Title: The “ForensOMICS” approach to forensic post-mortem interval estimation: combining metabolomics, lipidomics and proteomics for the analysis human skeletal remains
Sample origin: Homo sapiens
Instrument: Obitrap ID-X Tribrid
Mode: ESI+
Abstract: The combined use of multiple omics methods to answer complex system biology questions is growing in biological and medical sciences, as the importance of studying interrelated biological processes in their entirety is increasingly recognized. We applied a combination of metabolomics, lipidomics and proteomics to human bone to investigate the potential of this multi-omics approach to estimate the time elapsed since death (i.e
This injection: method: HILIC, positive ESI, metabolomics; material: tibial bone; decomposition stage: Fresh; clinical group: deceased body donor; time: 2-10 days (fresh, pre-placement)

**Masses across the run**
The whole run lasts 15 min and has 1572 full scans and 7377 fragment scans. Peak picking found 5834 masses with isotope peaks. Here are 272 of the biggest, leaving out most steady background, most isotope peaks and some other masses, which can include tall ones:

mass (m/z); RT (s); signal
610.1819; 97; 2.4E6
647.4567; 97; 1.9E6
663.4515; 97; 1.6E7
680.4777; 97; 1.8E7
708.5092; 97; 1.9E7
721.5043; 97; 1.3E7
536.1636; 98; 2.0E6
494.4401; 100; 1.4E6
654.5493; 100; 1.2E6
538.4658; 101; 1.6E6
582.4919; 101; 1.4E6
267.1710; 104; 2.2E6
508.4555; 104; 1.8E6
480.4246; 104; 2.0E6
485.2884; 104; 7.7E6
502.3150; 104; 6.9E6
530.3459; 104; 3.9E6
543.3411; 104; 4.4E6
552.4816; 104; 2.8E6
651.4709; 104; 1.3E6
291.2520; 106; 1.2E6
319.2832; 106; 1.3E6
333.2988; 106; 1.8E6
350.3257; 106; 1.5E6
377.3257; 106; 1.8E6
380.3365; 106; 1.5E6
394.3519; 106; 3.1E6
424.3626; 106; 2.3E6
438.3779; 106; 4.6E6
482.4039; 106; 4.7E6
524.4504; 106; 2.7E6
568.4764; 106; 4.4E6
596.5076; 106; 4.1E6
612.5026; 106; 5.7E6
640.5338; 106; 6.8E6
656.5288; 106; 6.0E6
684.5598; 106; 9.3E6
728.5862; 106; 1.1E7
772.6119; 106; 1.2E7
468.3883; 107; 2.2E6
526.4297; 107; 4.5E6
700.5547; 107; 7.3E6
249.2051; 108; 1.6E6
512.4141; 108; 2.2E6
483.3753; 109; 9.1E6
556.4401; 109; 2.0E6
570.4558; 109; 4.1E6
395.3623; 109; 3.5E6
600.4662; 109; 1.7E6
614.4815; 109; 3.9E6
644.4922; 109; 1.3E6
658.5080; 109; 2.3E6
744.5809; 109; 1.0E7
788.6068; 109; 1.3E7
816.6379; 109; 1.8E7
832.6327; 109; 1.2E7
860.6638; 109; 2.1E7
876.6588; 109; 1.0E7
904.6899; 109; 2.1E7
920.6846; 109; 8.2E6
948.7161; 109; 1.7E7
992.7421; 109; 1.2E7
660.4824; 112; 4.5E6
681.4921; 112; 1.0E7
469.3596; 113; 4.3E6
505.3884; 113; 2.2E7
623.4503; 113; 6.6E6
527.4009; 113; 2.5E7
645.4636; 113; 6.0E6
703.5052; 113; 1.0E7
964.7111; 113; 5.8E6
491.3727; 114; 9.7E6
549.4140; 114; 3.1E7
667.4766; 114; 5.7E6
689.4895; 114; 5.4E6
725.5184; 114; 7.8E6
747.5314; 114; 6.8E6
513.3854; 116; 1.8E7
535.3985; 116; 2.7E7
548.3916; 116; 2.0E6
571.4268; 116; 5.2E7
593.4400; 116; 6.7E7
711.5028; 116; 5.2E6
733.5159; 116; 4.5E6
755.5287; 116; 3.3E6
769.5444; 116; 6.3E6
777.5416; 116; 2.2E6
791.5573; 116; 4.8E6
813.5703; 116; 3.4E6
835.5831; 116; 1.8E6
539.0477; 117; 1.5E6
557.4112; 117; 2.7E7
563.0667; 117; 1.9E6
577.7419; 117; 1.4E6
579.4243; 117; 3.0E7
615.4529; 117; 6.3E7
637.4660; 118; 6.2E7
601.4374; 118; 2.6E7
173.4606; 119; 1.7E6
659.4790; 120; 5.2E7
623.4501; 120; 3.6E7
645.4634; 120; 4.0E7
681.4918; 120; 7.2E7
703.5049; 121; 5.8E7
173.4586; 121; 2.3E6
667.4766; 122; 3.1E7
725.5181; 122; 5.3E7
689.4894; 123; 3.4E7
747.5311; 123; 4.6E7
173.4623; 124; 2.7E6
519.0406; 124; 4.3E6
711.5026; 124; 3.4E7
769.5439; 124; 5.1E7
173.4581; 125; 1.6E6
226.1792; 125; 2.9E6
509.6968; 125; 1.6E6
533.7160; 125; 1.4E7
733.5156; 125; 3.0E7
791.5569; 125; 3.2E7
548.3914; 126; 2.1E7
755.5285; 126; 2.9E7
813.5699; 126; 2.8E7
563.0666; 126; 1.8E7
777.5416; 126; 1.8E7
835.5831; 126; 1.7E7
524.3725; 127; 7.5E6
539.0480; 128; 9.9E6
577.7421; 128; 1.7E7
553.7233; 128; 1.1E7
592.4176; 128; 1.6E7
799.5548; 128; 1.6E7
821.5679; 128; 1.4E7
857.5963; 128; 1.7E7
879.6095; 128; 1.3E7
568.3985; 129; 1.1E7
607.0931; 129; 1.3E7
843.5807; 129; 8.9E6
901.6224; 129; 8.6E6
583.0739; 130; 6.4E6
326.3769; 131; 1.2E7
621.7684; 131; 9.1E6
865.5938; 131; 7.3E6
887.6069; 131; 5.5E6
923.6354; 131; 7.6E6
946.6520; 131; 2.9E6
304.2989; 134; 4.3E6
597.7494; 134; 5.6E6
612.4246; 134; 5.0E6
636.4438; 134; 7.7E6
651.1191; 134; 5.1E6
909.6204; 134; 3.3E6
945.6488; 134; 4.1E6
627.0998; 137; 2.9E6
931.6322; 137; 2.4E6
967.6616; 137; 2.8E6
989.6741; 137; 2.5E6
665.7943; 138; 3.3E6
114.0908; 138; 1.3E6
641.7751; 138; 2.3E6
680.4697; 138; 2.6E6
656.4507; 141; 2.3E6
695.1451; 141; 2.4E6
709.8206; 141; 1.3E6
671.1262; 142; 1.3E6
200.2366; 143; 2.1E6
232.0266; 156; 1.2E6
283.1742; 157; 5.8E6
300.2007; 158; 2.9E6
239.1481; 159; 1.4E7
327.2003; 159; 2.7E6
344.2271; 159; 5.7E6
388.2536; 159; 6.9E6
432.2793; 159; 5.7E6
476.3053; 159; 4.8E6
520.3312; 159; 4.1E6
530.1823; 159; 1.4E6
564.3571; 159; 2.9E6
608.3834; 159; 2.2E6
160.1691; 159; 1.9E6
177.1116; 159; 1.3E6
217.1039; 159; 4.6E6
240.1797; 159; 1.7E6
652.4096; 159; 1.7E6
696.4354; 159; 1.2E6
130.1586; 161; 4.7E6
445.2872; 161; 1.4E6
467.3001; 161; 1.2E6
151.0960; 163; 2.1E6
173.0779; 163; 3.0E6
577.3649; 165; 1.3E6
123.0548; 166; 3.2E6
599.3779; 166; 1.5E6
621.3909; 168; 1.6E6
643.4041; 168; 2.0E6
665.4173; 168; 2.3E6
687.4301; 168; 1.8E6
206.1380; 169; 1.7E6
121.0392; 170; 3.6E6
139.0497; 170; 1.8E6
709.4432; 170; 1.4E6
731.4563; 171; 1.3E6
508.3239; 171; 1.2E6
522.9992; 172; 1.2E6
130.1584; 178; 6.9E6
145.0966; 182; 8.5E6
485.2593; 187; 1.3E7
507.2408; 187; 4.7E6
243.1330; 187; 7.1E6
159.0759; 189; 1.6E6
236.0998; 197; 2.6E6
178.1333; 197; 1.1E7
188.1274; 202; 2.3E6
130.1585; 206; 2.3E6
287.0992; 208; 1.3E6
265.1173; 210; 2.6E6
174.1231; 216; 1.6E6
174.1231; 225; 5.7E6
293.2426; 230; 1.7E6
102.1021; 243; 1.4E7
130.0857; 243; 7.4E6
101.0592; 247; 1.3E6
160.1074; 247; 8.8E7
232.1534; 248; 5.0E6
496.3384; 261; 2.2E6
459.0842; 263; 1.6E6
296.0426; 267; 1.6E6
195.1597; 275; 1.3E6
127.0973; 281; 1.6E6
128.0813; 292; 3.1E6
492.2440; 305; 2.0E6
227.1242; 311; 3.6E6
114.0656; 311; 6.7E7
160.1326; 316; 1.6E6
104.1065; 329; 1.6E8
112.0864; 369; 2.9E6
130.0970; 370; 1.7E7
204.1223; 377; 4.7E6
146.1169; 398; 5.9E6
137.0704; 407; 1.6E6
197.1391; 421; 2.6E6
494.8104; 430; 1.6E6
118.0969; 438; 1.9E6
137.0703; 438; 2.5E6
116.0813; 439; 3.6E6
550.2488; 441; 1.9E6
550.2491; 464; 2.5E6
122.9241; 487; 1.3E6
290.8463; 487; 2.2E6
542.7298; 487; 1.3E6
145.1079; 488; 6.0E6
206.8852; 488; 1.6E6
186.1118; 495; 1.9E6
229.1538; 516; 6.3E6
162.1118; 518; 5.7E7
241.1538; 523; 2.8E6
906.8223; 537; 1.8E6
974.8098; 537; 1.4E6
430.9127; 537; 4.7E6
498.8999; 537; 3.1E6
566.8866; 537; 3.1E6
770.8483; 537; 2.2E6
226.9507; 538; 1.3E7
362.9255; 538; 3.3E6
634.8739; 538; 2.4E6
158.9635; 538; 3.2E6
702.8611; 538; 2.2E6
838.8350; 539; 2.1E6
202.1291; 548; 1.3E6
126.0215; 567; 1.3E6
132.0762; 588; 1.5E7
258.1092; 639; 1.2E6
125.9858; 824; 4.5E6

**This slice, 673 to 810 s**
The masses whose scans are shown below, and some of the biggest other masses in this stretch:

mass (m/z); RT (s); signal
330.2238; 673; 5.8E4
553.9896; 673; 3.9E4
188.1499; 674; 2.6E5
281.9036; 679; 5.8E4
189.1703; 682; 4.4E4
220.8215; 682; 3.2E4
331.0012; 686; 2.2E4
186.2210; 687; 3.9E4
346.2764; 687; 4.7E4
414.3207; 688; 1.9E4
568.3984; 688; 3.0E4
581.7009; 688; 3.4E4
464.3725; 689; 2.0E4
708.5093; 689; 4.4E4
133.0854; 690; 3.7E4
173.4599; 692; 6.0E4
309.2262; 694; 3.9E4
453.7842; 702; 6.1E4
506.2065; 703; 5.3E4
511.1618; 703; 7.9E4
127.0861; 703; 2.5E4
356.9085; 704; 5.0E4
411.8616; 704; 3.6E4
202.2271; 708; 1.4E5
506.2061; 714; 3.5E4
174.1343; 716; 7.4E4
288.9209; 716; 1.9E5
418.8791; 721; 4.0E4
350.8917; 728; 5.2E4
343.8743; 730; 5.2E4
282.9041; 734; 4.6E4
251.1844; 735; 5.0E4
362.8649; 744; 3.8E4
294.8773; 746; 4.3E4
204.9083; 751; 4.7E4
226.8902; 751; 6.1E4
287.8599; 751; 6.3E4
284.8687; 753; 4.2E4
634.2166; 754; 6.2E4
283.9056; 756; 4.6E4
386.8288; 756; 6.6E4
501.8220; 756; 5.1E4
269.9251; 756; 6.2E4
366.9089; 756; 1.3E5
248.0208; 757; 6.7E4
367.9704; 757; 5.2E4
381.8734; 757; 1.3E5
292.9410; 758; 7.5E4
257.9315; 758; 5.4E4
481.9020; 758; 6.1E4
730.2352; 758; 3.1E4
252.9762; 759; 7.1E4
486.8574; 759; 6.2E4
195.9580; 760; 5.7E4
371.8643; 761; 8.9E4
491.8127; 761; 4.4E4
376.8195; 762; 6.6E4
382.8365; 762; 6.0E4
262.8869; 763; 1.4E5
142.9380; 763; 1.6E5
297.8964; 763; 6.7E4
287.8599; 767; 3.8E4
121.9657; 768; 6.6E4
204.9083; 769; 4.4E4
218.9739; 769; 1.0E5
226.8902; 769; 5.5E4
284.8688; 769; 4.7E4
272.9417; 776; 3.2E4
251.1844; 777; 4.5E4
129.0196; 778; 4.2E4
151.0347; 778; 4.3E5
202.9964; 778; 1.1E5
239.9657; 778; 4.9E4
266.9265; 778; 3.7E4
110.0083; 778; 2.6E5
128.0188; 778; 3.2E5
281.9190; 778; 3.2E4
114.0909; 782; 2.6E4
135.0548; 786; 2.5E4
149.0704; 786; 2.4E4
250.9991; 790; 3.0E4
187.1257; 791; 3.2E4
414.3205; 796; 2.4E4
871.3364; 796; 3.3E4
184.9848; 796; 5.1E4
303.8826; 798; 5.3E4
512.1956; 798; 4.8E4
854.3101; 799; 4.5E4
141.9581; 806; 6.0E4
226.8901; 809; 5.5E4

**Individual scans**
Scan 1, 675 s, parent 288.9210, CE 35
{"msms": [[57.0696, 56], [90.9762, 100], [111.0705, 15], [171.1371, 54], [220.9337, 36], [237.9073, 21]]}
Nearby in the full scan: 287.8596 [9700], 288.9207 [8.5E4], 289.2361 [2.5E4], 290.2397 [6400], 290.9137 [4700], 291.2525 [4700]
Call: No confident match or formula.

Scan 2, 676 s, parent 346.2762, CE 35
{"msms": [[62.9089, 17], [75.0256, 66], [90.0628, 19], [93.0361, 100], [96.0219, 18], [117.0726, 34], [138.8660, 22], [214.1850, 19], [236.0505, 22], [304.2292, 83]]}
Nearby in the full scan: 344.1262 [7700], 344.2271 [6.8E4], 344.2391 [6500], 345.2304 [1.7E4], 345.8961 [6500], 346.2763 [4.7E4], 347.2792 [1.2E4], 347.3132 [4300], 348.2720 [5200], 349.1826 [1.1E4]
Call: Tentative formulas, best first: C19H40NO2S+, score 0.20. Precursor loses C3H6 to 304.2292.

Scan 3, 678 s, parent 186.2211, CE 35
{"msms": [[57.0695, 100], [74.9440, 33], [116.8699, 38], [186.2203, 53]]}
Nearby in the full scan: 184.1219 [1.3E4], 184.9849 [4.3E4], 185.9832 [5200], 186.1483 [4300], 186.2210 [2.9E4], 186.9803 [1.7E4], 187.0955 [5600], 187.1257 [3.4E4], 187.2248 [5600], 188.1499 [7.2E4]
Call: Composition C12H28N+; not identified further. Estimated probability 1.00. Class: Organonitrogen compounds.
Annotated peaks:
  57.0695 C4H9+
  186.2203 C12H28N+ precursor

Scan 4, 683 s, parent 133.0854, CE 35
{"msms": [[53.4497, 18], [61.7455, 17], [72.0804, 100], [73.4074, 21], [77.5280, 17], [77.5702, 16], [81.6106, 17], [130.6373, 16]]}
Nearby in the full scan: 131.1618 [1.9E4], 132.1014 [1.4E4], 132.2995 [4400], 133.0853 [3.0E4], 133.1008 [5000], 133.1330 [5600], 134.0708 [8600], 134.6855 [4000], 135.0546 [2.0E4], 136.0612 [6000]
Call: Composition C6H13O3+; not identified further. This scan alone may not settle the call. Much of the strong signal is not assigned to this ion.

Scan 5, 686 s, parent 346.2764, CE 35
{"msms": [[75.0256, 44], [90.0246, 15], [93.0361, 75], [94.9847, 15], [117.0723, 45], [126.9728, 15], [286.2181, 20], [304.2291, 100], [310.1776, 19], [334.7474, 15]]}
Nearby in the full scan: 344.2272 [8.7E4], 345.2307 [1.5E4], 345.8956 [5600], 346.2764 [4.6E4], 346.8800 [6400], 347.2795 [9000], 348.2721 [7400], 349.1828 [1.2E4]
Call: Ion formula probably C19H40NO2S+. This scan alone may not settle the call. Estimated probability 0.78.
Annotated peaks:
  75.0256 C3H7S+
  93.0361 C3H9OS+
  117.0723 C6H13S+
  286.2181 C16H32NOS+ (loss of C3H8O)
  304.2291 C16H34NO2S+ (loss of C3H6)

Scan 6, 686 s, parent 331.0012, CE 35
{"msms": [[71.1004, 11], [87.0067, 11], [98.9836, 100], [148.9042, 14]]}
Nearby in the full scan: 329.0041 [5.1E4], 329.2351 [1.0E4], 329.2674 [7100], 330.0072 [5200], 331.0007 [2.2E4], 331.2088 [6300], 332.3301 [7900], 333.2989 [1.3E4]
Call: Likely inorganic or metal-containing ion. Estimated probability 0.65.

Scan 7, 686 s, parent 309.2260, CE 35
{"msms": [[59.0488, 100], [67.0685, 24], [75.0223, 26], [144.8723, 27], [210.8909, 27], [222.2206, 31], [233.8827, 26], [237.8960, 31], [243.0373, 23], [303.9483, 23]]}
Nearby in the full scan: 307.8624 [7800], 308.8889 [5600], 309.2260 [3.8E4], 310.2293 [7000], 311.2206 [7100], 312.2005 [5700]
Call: Ion formula probably C15H33O6+. This scan alone may not settle the call. Much of the strong signal is not assigned to this ion.

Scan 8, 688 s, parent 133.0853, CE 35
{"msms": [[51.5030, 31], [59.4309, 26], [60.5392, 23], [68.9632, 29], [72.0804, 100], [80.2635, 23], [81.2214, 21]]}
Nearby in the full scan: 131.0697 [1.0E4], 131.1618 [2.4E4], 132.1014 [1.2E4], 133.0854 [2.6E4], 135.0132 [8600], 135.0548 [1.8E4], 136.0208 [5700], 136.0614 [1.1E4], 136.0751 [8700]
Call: Composition C6H13O3+; not identified further. This scan alone may not settle the call. Much of the strong signal is not assigned to this ion.

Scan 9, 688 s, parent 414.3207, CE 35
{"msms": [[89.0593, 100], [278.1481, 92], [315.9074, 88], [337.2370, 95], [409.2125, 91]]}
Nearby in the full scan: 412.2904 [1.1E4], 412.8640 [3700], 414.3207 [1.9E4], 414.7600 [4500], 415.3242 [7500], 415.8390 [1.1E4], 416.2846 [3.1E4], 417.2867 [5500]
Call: Composition C23H44NO5+; not identified further. This scan alone may not settle the call. Much of the strong signal is not assigned to this ion.

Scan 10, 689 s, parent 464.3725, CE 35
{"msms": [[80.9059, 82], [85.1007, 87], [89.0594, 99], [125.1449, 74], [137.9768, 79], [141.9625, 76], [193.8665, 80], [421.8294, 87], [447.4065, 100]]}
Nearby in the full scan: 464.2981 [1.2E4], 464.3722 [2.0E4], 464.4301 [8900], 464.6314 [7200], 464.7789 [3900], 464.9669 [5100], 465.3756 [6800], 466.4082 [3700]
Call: Ion formula probably C28H50NO4+. Much of the strong signal is not assigned to this ion. The spectrum may be mixed.

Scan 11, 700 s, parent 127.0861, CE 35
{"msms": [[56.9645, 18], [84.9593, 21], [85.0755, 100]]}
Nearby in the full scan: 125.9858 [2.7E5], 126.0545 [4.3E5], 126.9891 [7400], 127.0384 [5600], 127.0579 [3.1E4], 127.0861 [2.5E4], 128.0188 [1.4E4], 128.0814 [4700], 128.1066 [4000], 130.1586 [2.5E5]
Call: Composition C6H11N2O+; not identified further. Estimated probability 1.00.
Annotated peaks:
  85.0755 C4H9N2+ (loss of C2H2O)

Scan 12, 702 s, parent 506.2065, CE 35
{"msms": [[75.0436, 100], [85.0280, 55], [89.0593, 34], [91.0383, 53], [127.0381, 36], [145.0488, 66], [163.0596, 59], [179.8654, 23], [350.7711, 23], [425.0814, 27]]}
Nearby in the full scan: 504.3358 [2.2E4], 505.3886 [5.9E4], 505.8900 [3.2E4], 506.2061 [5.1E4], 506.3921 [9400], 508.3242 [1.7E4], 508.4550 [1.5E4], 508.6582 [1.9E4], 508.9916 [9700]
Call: Ion C18H36NO15+, likely [M+NH4]+ of C18H32O15; structure open. Estimated probability 0.90. Class: Organooxygen compounds.
Annotated peaks:
  75.0436 C3H7O2+
  85.0280 C4H5O2+
  89.0593 C4H9O2+
  91.0383 C3H7O3+
  127.0381 C6H7O3+
  145.0488 C6H9O4+
  163.0596 C6H11O5+

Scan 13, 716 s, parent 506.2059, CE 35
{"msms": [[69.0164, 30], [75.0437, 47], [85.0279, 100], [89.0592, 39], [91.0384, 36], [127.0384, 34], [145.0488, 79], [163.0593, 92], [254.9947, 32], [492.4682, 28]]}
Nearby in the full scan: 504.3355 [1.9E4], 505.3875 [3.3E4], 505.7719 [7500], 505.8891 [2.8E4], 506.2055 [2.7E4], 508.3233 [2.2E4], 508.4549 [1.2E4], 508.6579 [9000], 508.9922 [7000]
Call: Ion C18H36NO15+, likely [M+NH4]+ of C18H32O15; structure open. Estimated probability 0.90. Class: Organooxygen compounds.
Annotated peaks:
  75.0437 C3H7O2+
  85.0279 C4H5O2+
  89.0592 C4H9O2+
  91.0384 C3H7O3+
  127.0384 C6H7O3+
  145.0488 C6H9O4+
  163.0593 C6H11O5+

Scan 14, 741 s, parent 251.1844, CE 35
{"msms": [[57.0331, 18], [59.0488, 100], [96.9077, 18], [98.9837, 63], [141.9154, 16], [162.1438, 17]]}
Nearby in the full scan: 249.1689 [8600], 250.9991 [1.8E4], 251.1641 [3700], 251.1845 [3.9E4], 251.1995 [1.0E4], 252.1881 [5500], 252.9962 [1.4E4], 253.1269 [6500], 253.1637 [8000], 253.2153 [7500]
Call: Ion C12H27O5+, likely [M+H]+ of C12H26O5; structure open. Estimated probability 0.92. Class: Organooxygen compounds.
Annotated peaks:
  57.0331 C3H5O+
  59.0488 C3H7O+
Candidates for C12H26O5 [M+H]+, with the chance of each:
  Tetrapropylene glycol, CC(O)COC(C)COC(C)COC(C)CO, p=0.46
  3-[3-[3-(3-hydroxypropoxy)propoxy]propoxy]propan-1-ol, OCCCOCCCOCCCOCCCO, p=0.10
  CC(O)COCC(C)OC(C)COCC(C)O, p=0.06
  CC(O)COC(C)COCC(C)OCC(C)O, p=0.06
  1-[2-[2-(2-hydroxypropoxy)propoxy]propoxy]propan-2-ol, CC(O)COCC(C)OCC(C)OCC(C)O, p=0.06
  something else, p=0.26

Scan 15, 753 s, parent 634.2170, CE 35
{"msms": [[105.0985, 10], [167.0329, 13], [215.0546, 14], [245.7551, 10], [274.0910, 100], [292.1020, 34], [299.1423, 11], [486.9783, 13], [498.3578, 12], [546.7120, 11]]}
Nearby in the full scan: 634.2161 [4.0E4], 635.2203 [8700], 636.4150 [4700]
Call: Tentatively Glycan 3'-Sialyllactose, CC(=O)NC1C(O)CC(OC2C(O)C(CO)OC(OC3C(CO)OC(O)C(O)C3O)C2O)(C(=O)O)OC1C(O)C(O)CO or a related isomer (C23H39NO19, [M+H]+). Estimated probability 0.53. Class: Organooxygen compounds.
Annotated peaks:
  167.0329 C8H7O4+
  215.0546 C9H11O6+
  274.0910 C11H16NO7+
  292.1020 C11H18NO8+
  299.1423 C22H19O+

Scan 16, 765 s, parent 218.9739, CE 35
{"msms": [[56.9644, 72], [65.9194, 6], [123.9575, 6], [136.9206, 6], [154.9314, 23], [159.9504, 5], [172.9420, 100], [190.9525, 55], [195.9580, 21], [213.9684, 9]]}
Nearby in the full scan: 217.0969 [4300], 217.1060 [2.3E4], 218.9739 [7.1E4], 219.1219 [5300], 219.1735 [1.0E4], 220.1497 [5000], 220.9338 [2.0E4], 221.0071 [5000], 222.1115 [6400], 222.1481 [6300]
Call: Likely inorganic or metal-containing ion. Estimated probability 0.80.

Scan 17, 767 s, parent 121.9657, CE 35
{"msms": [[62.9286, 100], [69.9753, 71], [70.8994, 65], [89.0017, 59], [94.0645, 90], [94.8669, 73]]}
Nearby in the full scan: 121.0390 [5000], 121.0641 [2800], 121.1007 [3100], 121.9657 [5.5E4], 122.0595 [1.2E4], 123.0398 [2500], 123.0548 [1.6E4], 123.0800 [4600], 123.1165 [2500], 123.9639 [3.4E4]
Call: Likely inorganic or metal-containing ion. Estimated probability 0.65.

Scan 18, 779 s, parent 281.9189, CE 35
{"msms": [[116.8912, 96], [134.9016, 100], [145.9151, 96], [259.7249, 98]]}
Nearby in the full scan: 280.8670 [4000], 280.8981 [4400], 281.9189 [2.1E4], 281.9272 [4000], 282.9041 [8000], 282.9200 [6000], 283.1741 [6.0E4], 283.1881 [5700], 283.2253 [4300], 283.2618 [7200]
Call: Likely inorganic or metal-containing ion. Estimated probability 0.65.

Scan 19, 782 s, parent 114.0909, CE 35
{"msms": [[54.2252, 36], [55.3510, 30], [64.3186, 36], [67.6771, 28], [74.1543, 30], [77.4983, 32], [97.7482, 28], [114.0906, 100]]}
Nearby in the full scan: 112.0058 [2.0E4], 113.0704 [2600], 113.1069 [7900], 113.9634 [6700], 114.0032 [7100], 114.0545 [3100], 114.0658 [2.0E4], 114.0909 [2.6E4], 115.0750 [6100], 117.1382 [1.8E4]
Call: Composition C6H12NO+; not identified further. This scan alone may not settle the call. Much of the strong signal is not assigned to this ion. The spectrum may be mixed.

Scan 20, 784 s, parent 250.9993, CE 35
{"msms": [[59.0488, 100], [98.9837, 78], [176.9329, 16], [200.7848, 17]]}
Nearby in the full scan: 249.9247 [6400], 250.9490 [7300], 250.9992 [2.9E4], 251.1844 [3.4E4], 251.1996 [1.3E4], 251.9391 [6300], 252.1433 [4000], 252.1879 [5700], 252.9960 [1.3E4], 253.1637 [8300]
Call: Ion formula probably C6H14Cl2O4P+. This scan alone may not settle the call. Estimated probability 0.69. The spectrum may be mixed.
Annotated peaks:
  59.0488 C3H7O+
Candidates for C6H13Cl2O4P [M+H]+, with the chance of each:
  Bis-(1-chloro-2-propyl) phosphate, CC(CCl)OP(=O)(O)OC(C)CCl, p=0.33
  something else, p=0.67

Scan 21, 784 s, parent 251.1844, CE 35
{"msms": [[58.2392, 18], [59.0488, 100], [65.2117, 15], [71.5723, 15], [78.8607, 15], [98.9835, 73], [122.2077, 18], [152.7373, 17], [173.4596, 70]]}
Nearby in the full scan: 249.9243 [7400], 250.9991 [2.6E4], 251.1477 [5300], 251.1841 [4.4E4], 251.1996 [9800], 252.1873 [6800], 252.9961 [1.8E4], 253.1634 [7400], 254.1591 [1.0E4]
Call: Composition C12H27O5+; not identified further. This scan alone may not settle the call. Much of the strong signal is not assigned to this ion.

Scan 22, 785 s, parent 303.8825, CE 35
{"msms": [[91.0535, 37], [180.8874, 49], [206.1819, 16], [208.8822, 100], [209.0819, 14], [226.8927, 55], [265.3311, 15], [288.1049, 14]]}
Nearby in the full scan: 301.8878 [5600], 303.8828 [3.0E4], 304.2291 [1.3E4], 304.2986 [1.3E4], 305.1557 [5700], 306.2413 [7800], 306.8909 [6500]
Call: Likely inorganic or metal-containing ion. Estimated probability 0.80.

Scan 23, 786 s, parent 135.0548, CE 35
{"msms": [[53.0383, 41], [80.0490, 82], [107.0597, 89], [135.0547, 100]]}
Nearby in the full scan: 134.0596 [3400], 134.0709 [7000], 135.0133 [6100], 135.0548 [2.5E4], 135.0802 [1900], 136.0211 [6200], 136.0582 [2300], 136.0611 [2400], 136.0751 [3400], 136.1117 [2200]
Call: Ion C7H7N2O+, likely [M+H]+ of C7H6N2O; structure open. Estimated probability 0.87.
Annotated peaks:
  53.0383 C4H5+ (loss of C3H2N2O)
  80.0490 C5H6N+ (loss of C2HNO)
  107.0597 C6H7N2+ (loss of CO)
  135.0547 C7H7N2O+ precursor

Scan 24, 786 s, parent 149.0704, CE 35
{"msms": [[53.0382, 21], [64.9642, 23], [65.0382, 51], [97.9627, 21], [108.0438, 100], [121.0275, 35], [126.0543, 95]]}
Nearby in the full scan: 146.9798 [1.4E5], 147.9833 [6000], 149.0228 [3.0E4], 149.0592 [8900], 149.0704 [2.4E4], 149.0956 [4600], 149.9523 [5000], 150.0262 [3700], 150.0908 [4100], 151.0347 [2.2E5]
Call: Ion formula probably C8H9N2O+. The spectrum may be mixed.

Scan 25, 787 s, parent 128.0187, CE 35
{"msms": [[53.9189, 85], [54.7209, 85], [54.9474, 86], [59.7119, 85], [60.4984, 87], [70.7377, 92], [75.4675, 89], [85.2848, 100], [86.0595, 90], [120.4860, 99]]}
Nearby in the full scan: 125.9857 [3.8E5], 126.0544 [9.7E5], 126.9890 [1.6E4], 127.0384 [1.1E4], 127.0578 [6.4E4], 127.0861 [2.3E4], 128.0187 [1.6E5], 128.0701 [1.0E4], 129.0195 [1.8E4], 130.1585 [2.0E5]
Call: Probably not a sample metabolite as such: magnesium adduct ion, MgC3H6NO3+. This scan alone may not settle the call. Estimated probability 0.78.

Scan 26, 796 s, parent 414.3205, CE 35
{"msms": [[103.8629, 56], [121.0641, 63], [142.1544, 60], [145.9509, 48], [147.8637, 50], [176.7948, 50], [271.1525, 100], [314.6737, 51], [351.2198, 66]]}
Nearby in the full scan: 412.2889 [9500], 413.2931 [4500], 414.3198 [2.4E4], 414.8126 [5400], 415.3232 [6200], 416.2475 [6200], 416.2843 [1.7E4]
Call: Composition C23H44NO5+; not identified further. This scan alone may not settle the call. Much of the strong signal is not assigned to this ion.

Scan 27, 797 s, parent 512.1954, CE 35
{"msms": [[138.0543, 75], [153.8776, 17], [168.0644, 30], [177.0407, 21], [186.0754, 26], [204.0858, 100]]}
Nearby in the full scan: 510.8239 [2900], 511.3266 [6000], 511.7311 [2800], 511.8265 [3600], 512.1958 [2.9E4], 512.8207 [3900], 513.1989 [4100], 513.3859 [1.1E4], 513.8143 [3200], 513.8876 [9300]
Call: Tentatively globo-H, CC(=O)NC1C(O)OC(CO)C(O)C1OC1OC(CO)C(O)C(O)C1OC1OC(C)C(O)C(O)C1O or a related isomer (C20H35NO15, [M+H-H2O]+). Estimated probability 0.52. Class: Organooxygen compounds.
Annotated peaks:
  138.0543 C7H8NO2+
  168.0644 C8H10NO3+
  177.0407 C9H7NO3+•
  186.0754 C8H12NO4+
  204.0858 C8H14NO5+
Candidates for C20H35NO15 [M+H-H2O]+, with the chance of each:
  globo-H, CC(=O)NC1C(O)OC(CO)C(O)C1OC1OC(CO)C(O)C(O)C1OC1OC(C)C(O)C(O)C1O, p=0.31
  Glycan Le-X Trisaccharide, CC(=O)NC1C(O)OC(CO)C(OC2OC(CO)C(O)C(O)C2O)C1OC1OC(C)C(O)C(O)C1O, p=0.08
  Glycan Le-A Trisaccharide, CC(=O)NC1C(O)OC(CO)C(OC2OC(C)C(O)C(O)C2O)C1OC1OC(CO)C(O)C(O)C1O, p=0.06
  something else, p=0.55

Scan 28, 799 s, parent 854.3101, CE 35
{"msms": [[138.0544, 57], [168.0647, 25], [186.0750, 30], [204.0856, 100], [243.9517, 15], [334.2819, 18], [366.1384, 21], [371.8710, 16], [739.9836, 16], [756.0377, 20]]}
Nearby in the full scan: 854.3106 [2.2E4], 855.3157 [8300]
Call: Ion C32H56NO25+, likely [M+H]+ of C32H55NO25; structure open. Estimated probability 0.93. Class: Organooxygen compounds.
Annotated peaks:
  138.0544 C7H8NO2+
  168.0647 C8H10NO3+
  186.0750 C8H12NO4+
  204.0856 C8H14NO5+
Candidates for C32H55NO25 [M+H]+, with the chance of each:
  CC(=O)NC1C(OC2C(O)C(CO)OC(OC3C(CO)OC(O)C(O)C3O)C2O)OC(CO)C(OC2OC(C)C(O)C(O)C2O)C1OC1OC(CO)C(O)C(O)C1O, p=0.05
  Glycan LNFP III, CC(=O)NC1C(OC2C(O)C(CO)OC(OC3C(CO)OC(O)C(O)C3O)C2O)OC(CO)C(OC2OC(CO)C(O)C(O)C2O)C1OC1OC(C)C(O)C(O)C1O, p=0.05
  CC(=O)NC1C(OC2C(CO)OC(OC3C(CO)OC(O)C(O)C3O)C(O)C2O)OC(CO)C(OC2OC(CO)C(O)C(O)C2O)C1OC1OC(C)C(O)C(O)C1O, p=0.04
  Lacto-N-fucopentaose-2, CC(=O)NC1C(OC2C(O)C(CO)OC(OC(C(O)CO)C(O)C(O)C=O)C2O)OC(CO)C(OC2OC(C)C(O)C(O)C2O)C1OC1OC(CO)C(O)C(O)C1O, p=0.04
  something else, p=0.82

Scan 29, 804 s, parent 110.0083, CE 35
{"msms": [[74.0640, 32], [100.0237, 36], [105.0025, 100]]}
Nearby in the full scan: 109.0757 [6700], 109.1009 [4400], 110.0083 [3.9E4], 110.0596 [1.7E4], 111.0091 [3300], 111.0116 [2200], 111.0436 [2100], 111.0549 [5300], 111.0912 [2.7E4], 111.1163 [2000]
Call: Probably not a sample metabolite as such: magnesium adduct ion, MgC3H4NO2+. This scan alone may not settle the call. Estimated probability 0.94.

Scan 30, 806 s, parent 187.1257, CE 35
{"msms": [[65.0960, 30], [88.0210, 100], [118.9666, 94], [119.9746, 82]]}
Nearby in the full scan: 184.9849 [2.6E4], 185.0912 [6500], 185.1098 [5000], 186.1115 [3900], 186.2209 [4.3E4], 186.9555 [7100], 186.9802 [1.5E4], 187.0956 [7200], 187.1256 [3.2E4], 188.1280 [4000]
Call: Composition C9H19N2S+; not identified further. This scan alone may not settle the call. Much of the strong signal is not assigned to this ion.

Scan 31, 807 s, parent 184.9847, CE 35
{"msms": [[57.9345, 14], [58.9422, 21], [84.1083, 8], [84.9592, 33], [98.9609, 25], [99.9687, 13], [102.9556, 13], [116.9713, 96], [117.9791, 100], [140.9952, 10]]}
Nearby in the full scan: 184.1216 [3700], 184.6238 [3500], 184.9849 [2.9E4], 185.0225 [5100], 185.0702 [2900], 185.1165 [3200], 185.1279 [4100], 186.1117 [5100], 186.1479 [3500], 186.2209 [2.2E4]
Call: Likely inorganic or metal-containing ion. Estimated probability 0.80.

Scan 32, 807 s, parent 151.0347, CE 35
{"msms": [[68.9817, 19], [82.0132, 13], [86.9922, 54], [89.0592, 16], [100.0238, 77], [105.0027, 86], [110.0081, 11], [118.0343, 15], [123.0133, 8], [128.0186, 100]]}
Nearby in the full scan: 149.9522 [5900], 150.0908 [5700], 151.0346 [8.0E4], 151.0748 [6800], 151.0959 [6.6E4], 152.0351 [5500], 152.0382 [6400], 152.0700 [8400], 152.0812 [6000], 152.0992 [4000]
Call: Probably not a sample metabolite as such: magnesium adduct ion, MgC5H7N2O2+. Estimated probability 0.79.

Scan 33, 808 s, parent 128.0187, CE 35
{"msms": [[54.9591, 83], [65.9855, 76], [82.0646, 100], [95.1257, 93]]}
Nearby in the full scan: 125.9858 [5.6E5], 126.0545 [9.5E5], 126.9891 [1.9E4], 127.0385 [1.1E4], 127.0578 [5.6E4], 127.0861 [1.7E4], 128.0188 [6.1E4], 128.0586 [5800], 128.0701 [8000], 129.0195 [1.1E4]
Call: Likely inorganic or metal-containing ion. This scan alone may not settle the call. Estimated probability 0.78.

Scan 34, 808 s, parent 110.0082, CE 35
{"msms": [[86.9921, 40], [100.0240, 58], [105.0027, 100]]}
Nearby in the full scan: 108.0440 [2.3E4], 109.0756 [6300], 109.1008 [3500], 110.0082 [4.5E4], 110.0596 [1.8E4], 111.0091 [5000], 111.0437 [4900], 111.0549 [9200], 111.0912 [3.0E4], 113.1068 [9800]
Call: Probably not a sample metabolite as such: magnesium adduct ion, MgC3H4NO2+. Estimated probability 0.96.

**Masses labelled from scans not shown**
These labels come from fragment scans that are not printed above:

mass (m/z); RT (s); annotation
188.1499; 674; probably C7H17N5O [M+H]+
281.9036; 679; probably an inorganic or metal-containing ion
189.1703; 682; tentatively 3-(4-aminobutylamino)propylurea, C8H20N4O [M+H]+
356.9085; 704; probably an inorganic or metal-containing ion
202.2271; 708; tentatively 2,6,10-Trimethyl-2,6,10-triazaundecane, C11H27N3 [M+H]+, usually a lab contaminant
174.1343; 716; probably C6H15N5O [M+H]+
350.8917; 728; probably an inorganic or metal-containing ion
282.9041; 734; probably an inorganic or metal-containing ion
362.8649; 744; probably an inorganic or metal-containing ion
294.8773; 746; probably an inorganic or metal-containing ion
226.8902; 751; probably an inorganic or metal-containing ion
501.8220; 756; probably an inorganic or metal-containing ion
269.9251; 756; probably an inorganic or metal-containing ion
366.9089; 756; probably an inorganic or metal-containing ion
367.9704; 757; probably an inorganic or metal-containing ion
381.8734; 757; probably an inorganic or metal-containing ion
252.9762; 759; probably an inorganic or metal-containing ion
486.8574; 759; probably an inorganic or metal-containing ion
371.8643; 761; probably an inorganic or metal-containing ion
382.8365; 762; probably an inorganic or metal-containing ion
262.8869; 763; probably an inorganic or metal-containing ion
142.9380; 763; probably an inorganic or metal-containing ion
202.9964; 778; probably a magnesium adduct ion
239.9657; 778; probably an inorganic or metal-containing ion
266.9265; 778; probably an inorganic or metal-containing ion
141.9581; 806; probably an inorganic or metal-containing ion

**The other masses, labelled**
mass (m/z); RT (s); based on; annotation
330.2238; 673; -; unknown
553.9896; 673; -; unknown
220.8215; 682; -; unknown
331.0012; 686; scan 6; probably an inorganic or metal-containing ion
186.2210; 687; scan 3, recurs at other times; C12H28N+ (perhaps background, or a peak's tail)
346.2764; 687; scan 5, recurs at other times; tentatively C19H40NO2S+ (perhaps background, or a peak's tail)
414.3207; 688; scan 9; probably C23H44NO5+ (the spectrum may be mixed)
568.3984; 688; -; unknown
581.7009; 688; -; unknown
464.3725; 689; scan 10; tentatively C28H50NO4+ (the spectrum may be mixed)
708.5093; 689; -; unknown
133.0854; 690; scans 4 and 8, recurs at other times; probably C6H13O3+ (the spectrum may be mixed) (perhaps background, or a peak's tail)
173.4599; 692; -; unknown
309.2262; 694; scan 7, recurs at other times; tentatively C15H33O6+ (the spectrum may be mixed) (perhaps background, or a peak's tail)
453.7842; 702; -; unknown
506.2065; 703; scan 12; probably C18H32O15 [M+NH4]+
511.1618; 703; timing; probably [M+Na]+ of the molecule that gives 506.2065 (C18H32O15)
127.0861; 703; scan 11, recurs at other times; C6H11N2O+ (perhaps background, or a peak's tail)
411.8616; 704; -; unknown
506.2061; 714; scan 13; probably C18H32O15 [M+NH4]+
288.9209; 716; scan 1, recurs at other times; unknown (perhaps background, or a peak's tail)
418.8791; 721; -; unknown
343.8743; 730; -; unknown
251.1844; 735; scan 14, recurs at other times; probably C12H26O5 [M+H]+ (perhaps background, or a peak's tail)
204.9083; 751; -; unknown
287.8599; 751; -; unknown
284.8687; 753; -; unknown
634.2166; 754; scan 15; tentatively Glycan 3'-Sialyllactose or an isomer, C23H39NO19 [M+H]+
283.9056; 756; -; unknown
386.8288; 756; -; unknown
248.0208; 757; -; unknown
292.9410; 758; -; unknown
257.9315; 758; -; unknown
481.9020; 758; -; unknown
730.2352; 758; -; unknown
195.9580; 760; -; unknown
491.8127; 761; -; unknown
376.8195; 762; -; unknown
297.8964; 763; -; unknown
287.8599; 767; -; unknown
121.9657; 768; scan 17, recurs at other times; probably an inorganic or metal-containing ion (perhaps background, or a peak's tail)
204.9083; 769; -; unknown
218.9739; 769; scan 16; probably an inorganic or metal-containing ion
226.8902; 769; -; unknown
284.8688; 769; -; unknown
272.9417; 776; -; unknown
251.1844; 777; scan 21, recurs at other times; probably C12H27O5+ (the spectrum may be mixed) (perhaps background, or a peak's tail)
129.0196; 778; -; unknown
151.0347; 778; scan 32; probably a magnesium adduct ion
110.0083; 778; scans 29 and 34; probably a magnesium adduct ion
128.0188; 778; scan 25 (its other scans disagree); probably a magnesium adduct ion
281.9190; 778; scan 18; probably an inorganic or metal-containing ion
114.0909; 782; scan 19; probably C6H12NO+ (the spectrum may be mixed)
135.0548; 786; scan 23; probably C7H6N2O [M+H]+
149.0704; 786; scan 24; tentatively C8H9N2O+ (the spectrum may be mixed)
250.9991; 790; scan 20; tentatively C6H14Cl2O4P+ (the spectrum may be mixed)
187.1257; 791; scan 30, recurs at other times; probably C9H19N2S+ (the spectrum may be mixed) (perhaps background, or a peak's tail)
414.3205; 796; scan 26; probably C23H44NO5+ (the spectrum may be mixed)
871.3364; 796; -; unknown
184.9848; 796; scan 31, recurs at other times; probably an inorganic or metal-containing ion (perhaps background, or a peak's tail)
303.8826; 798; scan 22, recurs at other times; probably an inorganic or metal-containing ion (perhaps background, or a peak's tail)
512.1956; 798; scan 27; tentatively globo-H or an isomer, C20H35NO15 [M+H-H2O]+
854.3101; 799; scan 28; probably C32H55NO25 [M+H]+
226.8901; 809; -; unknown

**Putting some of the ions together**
- At 703 s, 2 masses probably come from one molecule, C18H32O15: 506.2065 [M+NH4]+ and 511.1618 [M+Na]+.